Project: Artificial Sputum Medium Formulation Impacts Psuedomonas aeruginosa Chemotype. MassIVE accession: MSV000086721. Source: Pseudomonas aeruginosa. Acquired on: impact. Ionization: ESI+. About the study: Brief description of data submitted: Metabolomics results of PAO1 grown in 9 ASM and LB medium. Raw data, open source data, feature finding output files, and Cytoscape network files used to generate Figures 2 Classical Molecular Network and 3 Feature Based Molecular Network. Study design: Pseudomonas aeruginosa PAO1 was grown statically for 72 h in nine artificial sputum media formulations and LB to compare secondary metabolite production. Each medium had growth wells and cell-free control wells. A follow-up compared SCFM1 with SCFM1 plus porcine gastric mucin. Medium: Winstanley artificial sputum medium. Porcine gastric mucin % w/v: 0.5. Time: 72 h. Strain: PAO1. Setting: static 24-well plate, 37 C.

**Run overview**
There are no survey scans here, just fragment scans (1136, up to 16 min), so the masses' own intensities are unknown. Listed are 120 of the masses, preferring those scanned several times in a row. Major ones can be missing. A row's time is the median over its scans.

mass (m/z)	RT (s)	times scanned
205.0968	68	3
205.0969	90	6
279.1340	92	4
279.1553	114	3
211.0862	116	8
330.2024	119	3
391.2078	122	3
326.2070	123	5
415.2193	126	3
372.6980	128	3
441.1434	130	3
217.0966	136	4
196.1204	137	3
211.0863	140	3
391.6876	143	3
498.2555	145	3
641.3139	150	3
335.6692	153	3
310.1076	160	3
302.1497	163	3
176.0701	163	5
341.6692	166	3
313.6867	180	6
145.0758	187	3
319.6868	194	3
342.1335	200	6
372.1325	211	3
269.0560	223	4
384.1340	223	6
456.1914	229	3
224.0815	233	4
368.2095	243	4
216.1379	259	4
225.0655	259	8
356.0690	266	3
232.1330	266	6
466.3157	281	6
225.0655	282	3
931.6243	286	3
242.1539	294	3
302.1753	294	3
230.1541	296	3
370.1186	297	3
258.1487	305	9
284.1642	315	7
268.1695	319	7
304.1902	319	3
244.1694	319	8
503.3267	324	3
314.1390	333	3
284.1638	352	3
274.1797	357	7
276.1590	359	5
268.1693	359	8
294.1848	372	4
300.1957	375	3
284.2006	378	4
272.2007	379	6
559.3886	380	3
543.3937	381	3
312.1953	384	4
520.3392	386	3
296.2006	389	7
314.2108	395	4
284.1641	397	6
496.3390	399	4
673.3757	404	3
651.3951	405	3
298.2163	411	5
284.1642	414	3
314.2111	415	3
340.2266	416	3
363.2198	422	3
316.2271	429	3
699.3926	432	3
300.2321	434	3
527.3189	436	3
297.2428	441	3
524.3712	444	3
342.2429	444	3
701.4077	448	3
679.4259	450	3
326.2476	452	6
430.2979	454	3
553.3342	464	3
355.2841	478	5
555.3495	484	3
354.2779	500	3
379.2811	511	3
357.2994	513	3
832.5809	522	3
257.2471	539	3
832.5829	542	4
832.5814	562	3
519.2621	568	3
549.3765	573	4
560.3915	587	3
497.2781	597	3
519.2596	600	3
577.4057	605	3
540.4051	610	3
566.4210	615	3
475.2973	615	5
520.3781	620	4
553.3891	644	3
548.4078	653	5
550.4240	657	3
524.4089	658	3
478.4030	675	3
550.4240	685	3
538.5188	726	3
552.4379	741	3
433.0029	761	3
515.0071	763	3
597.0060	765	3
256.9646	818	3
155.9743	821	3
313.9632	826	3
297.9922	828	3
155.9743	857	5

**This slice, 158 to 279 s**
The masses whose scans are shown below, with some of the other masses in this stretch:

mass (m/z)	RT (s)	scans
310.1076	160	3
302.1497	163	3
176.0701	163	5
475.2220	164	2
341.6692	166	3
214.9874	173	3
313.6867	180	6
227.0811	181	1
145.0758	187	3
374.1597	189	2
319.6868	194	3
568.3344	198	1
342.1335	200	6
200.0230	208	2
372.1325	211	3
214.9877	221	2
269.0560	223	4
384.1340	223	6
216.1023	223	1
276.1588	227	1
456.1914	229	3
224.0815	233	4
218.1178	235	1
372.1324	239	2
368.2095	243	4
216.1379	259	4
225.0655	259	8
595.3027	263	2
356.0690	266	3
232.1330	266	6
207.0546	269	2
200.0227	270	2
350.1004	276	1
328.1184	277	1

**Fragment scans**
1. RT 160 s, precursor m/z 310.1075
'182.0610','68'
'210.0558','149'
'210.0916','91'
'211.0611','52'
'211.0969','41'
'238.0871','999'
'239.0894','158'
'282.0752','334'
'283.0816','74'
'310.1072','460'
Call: Tentative composition C18H16NO4+. This scan alone may not settle the call.

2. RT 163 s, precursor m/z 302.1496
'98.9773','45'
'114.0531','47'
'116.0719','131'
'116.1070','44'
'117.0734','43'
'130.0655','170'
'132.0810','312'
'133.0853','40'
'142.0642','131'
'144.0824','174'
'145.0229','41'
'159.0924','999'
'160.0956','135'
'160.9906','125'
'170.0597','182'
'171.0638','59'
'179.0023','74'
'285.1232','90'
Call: Tentative composition C16H20N3O3+. This scan alone may not settle the call.

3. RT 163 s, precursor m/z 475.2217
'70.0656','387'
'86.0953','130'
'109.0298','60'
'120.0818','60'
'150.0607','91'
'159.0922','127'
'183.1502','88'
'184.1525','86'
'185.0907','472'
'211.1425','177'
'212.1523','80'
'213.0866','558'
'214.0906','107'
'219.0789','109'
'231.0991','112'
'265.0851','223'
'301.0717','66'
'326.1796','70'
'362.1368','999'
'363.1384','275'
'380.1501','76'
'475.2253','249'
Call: Ion C20H35N4O7S+, likely [M+H]+ of C20H34N4O7S; structure open.
Structure candidates for C20H34N4O7S [M+H]+, most likely first:
CCC(C)C(N)C(=O)N1CCCC1C(=O)NC(CC(=O)O)C(=O)NC(CCSC)C(=O)O (in silico): 8%
CSCCC(NC(=O)C(CC(=O)O)NC(=O)C1CCCN1C(=O)C(N)CC(C)C)C(=O)O (in silico): 3%
other: 89%
Peaks:
475.2253 precursor
362.1368 C14H24N3O6S+
231.0991 C12H13N3O2+•
219.0789 C8H15N2O3S+
213.0866 C9H13N2O4+
185.0907 C8H13N2O3+
159.0922 C10H11N2+
86.0953 C5H12N+
70.0656 C4H8N+

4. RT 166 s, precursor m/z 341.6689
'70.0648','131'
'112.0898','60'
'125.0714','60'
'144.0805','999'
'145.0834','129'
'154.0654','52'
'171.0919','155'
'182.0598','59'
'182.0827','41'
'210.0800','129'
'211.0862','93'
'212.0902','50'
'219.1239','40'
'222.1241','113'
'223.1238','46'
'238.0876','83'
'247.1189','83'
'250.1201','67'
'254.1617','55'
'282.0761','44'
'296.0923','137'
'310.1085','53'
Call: Low-mass fragments fit 70.0648 C4H8N+.

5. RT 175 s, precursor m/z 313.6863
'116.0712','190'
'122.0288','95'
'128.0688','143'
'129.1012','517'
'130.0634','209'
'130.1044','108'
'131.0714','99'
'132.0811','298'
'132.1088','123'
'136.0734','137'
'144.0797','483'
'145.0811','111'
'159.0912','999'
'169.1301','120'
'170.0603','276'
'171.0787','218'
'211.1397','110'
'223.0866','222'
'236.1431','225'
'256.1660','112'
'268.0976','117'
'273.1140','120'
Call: No annotation.

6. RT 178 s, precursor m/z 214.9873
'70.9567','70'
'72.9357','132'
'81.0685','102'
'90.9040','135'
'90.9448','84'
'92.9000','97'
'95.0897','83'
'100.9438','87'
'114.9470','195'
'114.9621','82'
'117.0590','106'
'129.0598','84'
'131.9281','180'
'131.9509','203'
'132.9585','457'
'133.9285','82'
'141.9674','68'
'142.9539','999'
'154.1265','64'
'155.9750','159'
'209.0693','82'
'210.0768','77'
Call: Likely inorganic or metal-containing ion.

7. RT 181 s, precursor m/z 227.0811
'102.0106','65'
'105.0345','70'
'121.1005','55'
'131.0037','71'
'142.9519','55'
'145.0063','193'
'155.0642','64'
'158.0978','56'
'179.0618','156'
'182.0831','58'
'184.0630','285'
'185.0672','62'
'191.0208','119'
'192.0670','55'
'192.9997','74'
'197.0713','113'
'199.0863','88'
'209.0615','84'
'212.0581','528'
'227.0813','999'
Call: Ion C13H11N2O2+, likely [M+H]+ of C13H10N2O2; structure open.
Structure candidates for C13H10N2O2 [M+H]+, most likely first:
C[n+]1c2cc(O)ccc2nc2c([O-])cccc21 (in silico): 8%
6-Methoxyphenazin-1-ol, COc1cccc2nc3c(O)cccc3nc12: 5%
other: 87%
Peaks:
227.0813 precursor
212.0581 C12H8N2O2+•
199.0863 C12H11N2O+
197.0713 C12H9N2O+
192.0670 C13H8N2+•
184.0630 C11H8N2O+•
182.0831 C12H10N2+•

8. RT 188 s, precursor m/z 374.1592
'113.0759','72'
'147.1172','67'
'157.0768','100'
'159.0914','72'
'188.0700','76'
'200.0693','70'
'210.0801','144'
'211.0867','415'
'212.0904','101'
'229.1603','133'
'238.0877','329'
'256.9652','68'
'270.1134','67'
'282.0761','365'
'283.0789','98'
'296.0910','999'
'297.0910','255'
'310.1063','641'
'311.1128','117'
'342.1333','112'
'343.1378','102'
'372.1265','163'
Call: Tentative composition C20H24NO6+.

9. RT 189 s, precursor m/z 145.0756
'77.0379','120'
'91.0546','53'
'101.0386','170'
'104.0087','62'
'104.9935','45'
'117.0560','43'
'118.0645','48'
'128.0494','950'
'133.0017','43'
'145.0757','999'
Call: Tentatively 4-Aminoquinoline, Nc1ccnc2ccccc12 (C9H8N2, [M+H]+).
Structure candidates for C9H8N2 [M+H]+, most likely first:
4-Aminoquinoline, Nc1ccnc2ccccc12: 57%
2-aminoquinoline, Nc1ccc2ccccc2n1: 15%
other: 28%
Peaks:
145.0757 precursor
128.0494 C9H6N+
118.0645 C8H8N+
101.0386 C8H5+
91.0546 C7H7+
77.0379 C6H5+

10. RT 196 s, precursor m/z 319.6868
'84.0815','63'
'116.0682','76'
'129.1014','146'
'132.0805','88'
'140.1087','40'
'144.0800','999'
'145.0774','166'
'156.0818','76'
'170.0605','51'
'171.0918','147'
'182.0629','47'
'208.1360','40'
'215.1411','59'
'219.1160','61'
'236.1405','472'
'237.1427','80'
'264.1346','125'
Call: Unassigned.

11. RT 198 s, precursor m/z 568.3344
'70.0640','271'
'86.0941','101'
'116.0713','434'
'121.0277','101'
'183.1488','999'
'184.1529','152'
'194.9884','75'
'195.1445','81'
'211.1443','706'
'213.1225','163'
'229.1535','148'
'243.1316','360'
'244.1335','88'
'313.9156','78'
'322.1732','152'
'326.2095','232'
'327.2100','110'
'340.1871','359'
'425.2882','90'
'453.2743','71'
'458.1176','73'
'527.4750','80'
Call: Tentative composition C27H46N5O8+.
Structure candidates for C27H45N5O8 [M+H]+, most likely first:
CCC(C)C(NC(=O)C1CCCN1)C(=O)NC(CCC(=O)O)C(=O)NC(CC(C)C)C(=O)N1CCCC1C(=O)O (in silico): 11%
other: 89%
Peaks:
425.2882 C24H41O6+
243.1316 C9H17N5O3+•
229.1535 C11H21N2O3+
213.1225 C10H17N2O3+
211.1443 C11H19N2O2+
195.1445 C6H19N4O3+
194.9884 C3H3N2O8+
183.1488 C10H19N2O+
121.0277 C7H5O2+
116.0713 C5H10NO2+
70.0640 C4H8N+

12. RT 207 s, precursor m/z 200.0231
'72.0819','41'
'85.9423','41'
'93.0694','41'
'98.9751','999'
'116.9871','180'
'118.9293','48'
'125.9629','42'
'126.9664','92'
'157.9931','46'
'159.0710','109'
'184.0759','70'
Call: Likely inorganic or metal-containing ion. This scan alone may not settle the call.

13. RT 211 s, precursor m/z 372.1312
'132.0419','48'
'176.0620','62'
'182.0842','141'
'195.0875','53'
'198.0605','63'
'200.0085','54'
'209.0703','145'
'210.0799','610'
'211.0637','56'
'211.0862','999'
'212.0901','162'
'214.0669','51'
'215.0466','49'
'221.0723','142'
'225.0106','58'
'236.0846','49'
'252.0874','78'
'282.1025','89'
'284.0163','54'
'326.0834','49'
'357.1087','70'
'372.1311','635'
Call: [M+H]+ of C20H16F3N3O, probably O=C(Nc1cccc(C(F)(F)F)c1)c1ccccc1NCc1ccncc1.
Structure candidates for C20H16F3N3O [M+H]+, most likely first:
O=C(Nc1cccc(C(F)(F)F)c1)c1ccccc1NCc1ccncc1: 70%
other: 30%
Peaks:
372.1311 precursor
282.1025 C16H13FN3O+
211.0862 C13H11N2O+
209.0703 C13H9N2O+

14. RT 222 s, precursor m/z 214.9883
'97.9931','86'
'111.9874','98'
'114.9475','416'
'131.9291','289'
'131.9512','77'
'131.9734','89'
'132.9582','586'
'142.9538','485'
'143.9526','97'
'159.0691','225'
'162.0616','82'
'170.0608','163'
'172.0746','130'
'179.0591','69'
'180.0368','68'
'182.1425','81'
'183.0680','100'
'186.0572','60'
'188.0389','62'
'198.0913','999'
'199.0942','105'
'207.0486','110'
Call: Likely inorganic or metal-containing ion. This scan alone may not settle the call.

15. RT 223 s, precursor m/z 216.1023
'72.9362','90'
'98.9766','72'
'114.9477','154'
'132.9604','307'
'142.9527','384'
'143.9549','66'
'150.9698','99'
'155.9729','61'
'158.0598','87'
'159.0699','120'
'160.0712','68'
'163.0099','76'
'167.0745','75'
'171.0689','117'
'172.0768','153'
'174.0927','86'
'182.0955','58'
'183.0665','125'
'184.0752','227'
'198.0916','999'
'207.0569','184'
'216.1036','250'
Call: Tentative composition C13H14NO2+. This scan alone may not settle the call.

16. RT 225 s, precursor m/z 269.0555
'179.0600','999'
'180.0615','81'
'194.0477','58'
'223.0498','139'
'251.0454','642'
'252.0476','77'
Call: [M+H]+ of C14H8N2O4, probably Phenazine-1,6-dicarboxylic acid, O=C(O)c1cccc2nc3c(C(=O)O)cccc3nc12.
Structure candidates for C14H8N2O4 [M+H]+, most likely first:
Phenazine-1,6-dicarboxylic acid, O=C(O)c1cccc2nc3c(C(=O)O)cccc3nc12: 79%
other: 21%
Peaks:
223.0498 C13H7N2O2+
179.0600 C12H7N2+

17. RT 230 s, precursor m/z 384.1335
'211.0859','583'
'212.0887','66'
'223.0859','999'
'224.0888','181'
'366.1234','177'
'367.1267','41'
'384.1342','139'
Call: Tentative composition C23H18N3O3+. This scan alone may not settle the call.
Peaks:
384.1342 precursor
366.1234 C23H16N3O2+
223.0859 C14H11N2O+
211.0859 C13H11N2O+

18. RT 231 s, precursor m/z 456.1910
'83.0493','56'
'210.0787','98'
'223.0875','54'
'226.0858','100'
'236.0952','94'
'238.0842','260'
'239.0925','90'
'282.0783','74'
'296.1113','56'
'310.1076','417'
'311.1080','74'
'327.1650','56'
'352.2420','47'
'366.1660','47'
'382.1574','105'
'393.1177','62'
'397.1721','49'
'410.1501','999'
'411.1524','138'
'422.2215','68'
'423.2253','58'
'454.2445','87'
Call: Tentative composition C27H26N3O4+.

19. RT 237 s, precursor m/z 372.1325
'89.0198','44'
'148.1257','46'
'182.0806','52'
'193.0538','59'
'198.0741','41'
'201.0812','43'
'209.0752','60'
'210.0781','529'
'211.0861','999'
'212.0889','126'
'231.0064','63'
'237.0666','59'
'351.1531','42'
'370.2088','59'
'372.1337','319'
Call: Tentatively O=C(Nc1cccc(C(F)(F)F)c1)c1ccccc1NCc1ccncc1 (C20H16F3N3O, [M+H]+). This scan alone may not settle the call.
Structure candidates for C20H16F3N3O [M+H]+, most likely first:
O=C(Nc1cccc(C(F)(F)F)c1)c1ccccc1NCc1ccncc1: 65%
other: 35%
Peaks:
372.1337 precursor
211.0861 C13H11N2O+
210.0781 C13H10N2O+•
209.0752 C15H10F+
201.0812 C12H10FN2+
89.0198 C4H3F2+

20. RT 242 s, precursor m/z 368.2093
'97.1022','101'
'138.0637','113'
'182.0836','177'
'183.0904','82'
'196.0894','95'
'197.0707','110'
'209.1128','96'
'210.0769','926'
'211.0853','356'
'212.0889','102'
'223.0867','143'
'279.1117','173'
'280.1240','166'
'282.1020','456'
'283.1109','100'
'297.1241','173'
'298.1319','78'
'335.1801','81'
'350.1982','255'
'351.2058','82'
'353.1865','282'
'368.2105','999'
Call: Neutral losses: H2O to 350.1982.

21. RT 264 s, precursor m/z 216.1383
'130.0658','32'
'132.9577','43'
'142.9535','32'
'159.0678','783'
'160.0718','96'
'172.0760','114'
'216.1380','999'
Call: Tentatively Pseudane V, CCCCCc1cc(=O)c2ccccc2[nH]1 (C14H17NO, [M+H]+). This scan alone may not settle the call.
Structure candidates for C14H17NO [M+H]+, most likely first:
Pseudane V, CCCCCc1cc(=O)c2ccccc2[nH]1: 55%
2-isopentylquinoline-4-one, CC(C)CCc1cc(=O)c2ccccc2[nH]1: 7%
other: 38%
Peaks:
216.1380 precursor
172.0760 C11H10NO+
159.0678 C10H9NO+•
130.0658 C9H8N+

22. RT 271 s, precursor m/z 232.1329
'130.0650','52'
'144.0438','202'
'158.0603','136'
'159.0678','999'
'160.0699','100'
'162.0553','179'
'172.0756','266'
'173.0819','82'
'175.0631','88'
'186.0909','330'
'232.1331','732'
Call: Tentatively 1-hydroxy-2-pentylquinolin-4-one, CCCCCc1cc(=O)c2ccccc2n1O (C14H17NO2, [M+H]+).
Structure candidates for C14H17NO2 [M+H]+, most likely first:
1-hydroxy-2-pentylquinolin-4-one, CCCCCc1cc(=O)c2ccccc2n1O: 59%
other: 41%
Peaks:
232.1331 precursor
186.0909 C12H12NO+
172.0756 C11H10NO+
162.0553 C9H8NO2+
159.0678 C10H9NO+•
158.0603 C10H8NO+
144.0438 C9H6NO+
130.0650 C9H8N+

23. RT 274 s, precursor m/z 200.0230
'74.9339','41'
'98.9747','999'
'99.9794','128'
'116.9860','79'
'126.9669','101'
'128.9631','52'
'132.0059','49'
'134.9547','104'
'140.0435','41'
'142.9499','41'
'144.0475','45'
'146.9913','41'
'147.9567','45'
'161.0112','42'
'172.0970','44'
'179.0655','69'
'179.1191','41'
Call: Likely inorganic or metal-containing ion.

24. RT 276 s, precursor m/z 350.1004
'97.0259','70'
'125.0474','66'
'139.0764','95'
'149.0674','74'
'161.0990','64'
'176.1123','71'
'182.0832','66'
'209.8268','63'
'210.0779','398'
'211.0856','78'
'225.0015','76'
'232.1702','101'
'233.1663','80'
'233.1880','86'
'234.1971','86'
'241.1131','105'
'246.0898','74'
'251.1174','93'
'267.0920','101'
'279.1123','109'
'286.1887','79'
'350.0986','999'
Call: Tentative composition C18H17NNaO5+. This scan alone may not settle the call.

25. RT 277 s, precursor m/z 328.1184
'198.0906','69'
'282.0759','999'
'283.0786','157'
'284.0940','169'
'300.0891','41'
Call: Tentative composition C18H18NO5+. This scan alone may not settle the call.
Peaks:
282.0759 C16H12NO4+
198.0906 C13H12NO+

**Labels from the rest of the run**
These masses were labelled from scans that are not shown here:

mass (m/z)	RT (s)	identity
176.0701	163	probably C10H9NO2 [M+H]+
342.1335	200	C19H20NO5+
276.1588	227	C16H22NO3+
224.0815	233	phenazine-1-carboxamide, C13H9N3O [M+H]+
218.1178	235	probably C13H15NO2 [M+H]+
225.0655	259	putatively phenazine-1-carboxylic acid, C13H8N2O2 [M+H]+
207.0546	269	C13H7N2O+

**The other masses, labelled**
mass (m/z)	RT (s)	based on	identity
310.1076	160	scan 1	tentatively C18H16NO4+
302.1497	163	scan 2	tentatively C16H20N3O3+
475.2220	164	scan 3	probably C20H34N4O7S [M+H]+
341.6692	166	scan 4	no label
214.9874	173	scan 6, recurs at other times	probably an inorganic or metal-containing ion (perhaps background, or a peak's tail)
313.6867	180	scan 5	no label
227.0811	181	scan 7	probably C13H10N2O2 [M+H]+
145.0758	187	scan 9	tentatively 4-Aminoquinoline, C9H8N2 [M+H]+
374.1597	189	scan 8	tentatively C20H24NO6+
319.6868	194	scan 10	no label
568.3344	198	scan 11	tentatively C27H46N5O8+
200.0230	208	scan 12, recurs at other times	probably an inorganic or metal-containing ion (perhaps background, or a peak's tail)
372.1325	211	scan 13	likely O=C(Nc1cccc(C(F)(F)F)c1)c1ccccc1NCc1ccncc1, C20H16F3N3O [M+H]+
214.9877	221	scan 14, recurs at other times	probably an inorganic or metal-containing ion (perhaps background, or a peak's tail)
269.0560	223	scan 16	likely Phenazine-1,6-dicarboxylic acid, C14H8N2O4 [M+H]+
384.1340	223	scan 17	tentatively C23H18N3O3+
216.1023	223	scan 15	tentatively C13H14NO2+
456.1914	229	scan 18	tentatively C27H26N3O4+
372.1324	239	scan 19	tentatively O=C(Nc1cccc(C(F)(F)F)c1)c1ccccc1NCc1ccncc1, C20H16F3N3O [M+H]+
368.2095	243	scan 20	no label
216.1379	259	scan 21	tentatively Pseudane V, C14H17NO [M+H]+
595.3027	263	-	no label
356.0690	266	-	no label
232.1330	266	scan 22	tentatively 1-hydroxy-2-pentylquinolin-4-one, C14H17NO2 [M+H]+
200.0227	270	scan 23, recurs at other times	probably an inorganic or metal-containing ion (perhaps background, or a peak's tail)
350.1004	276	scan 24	tentatively C18H17NNaO5+
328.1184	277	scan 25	tentatively C18H18NO5+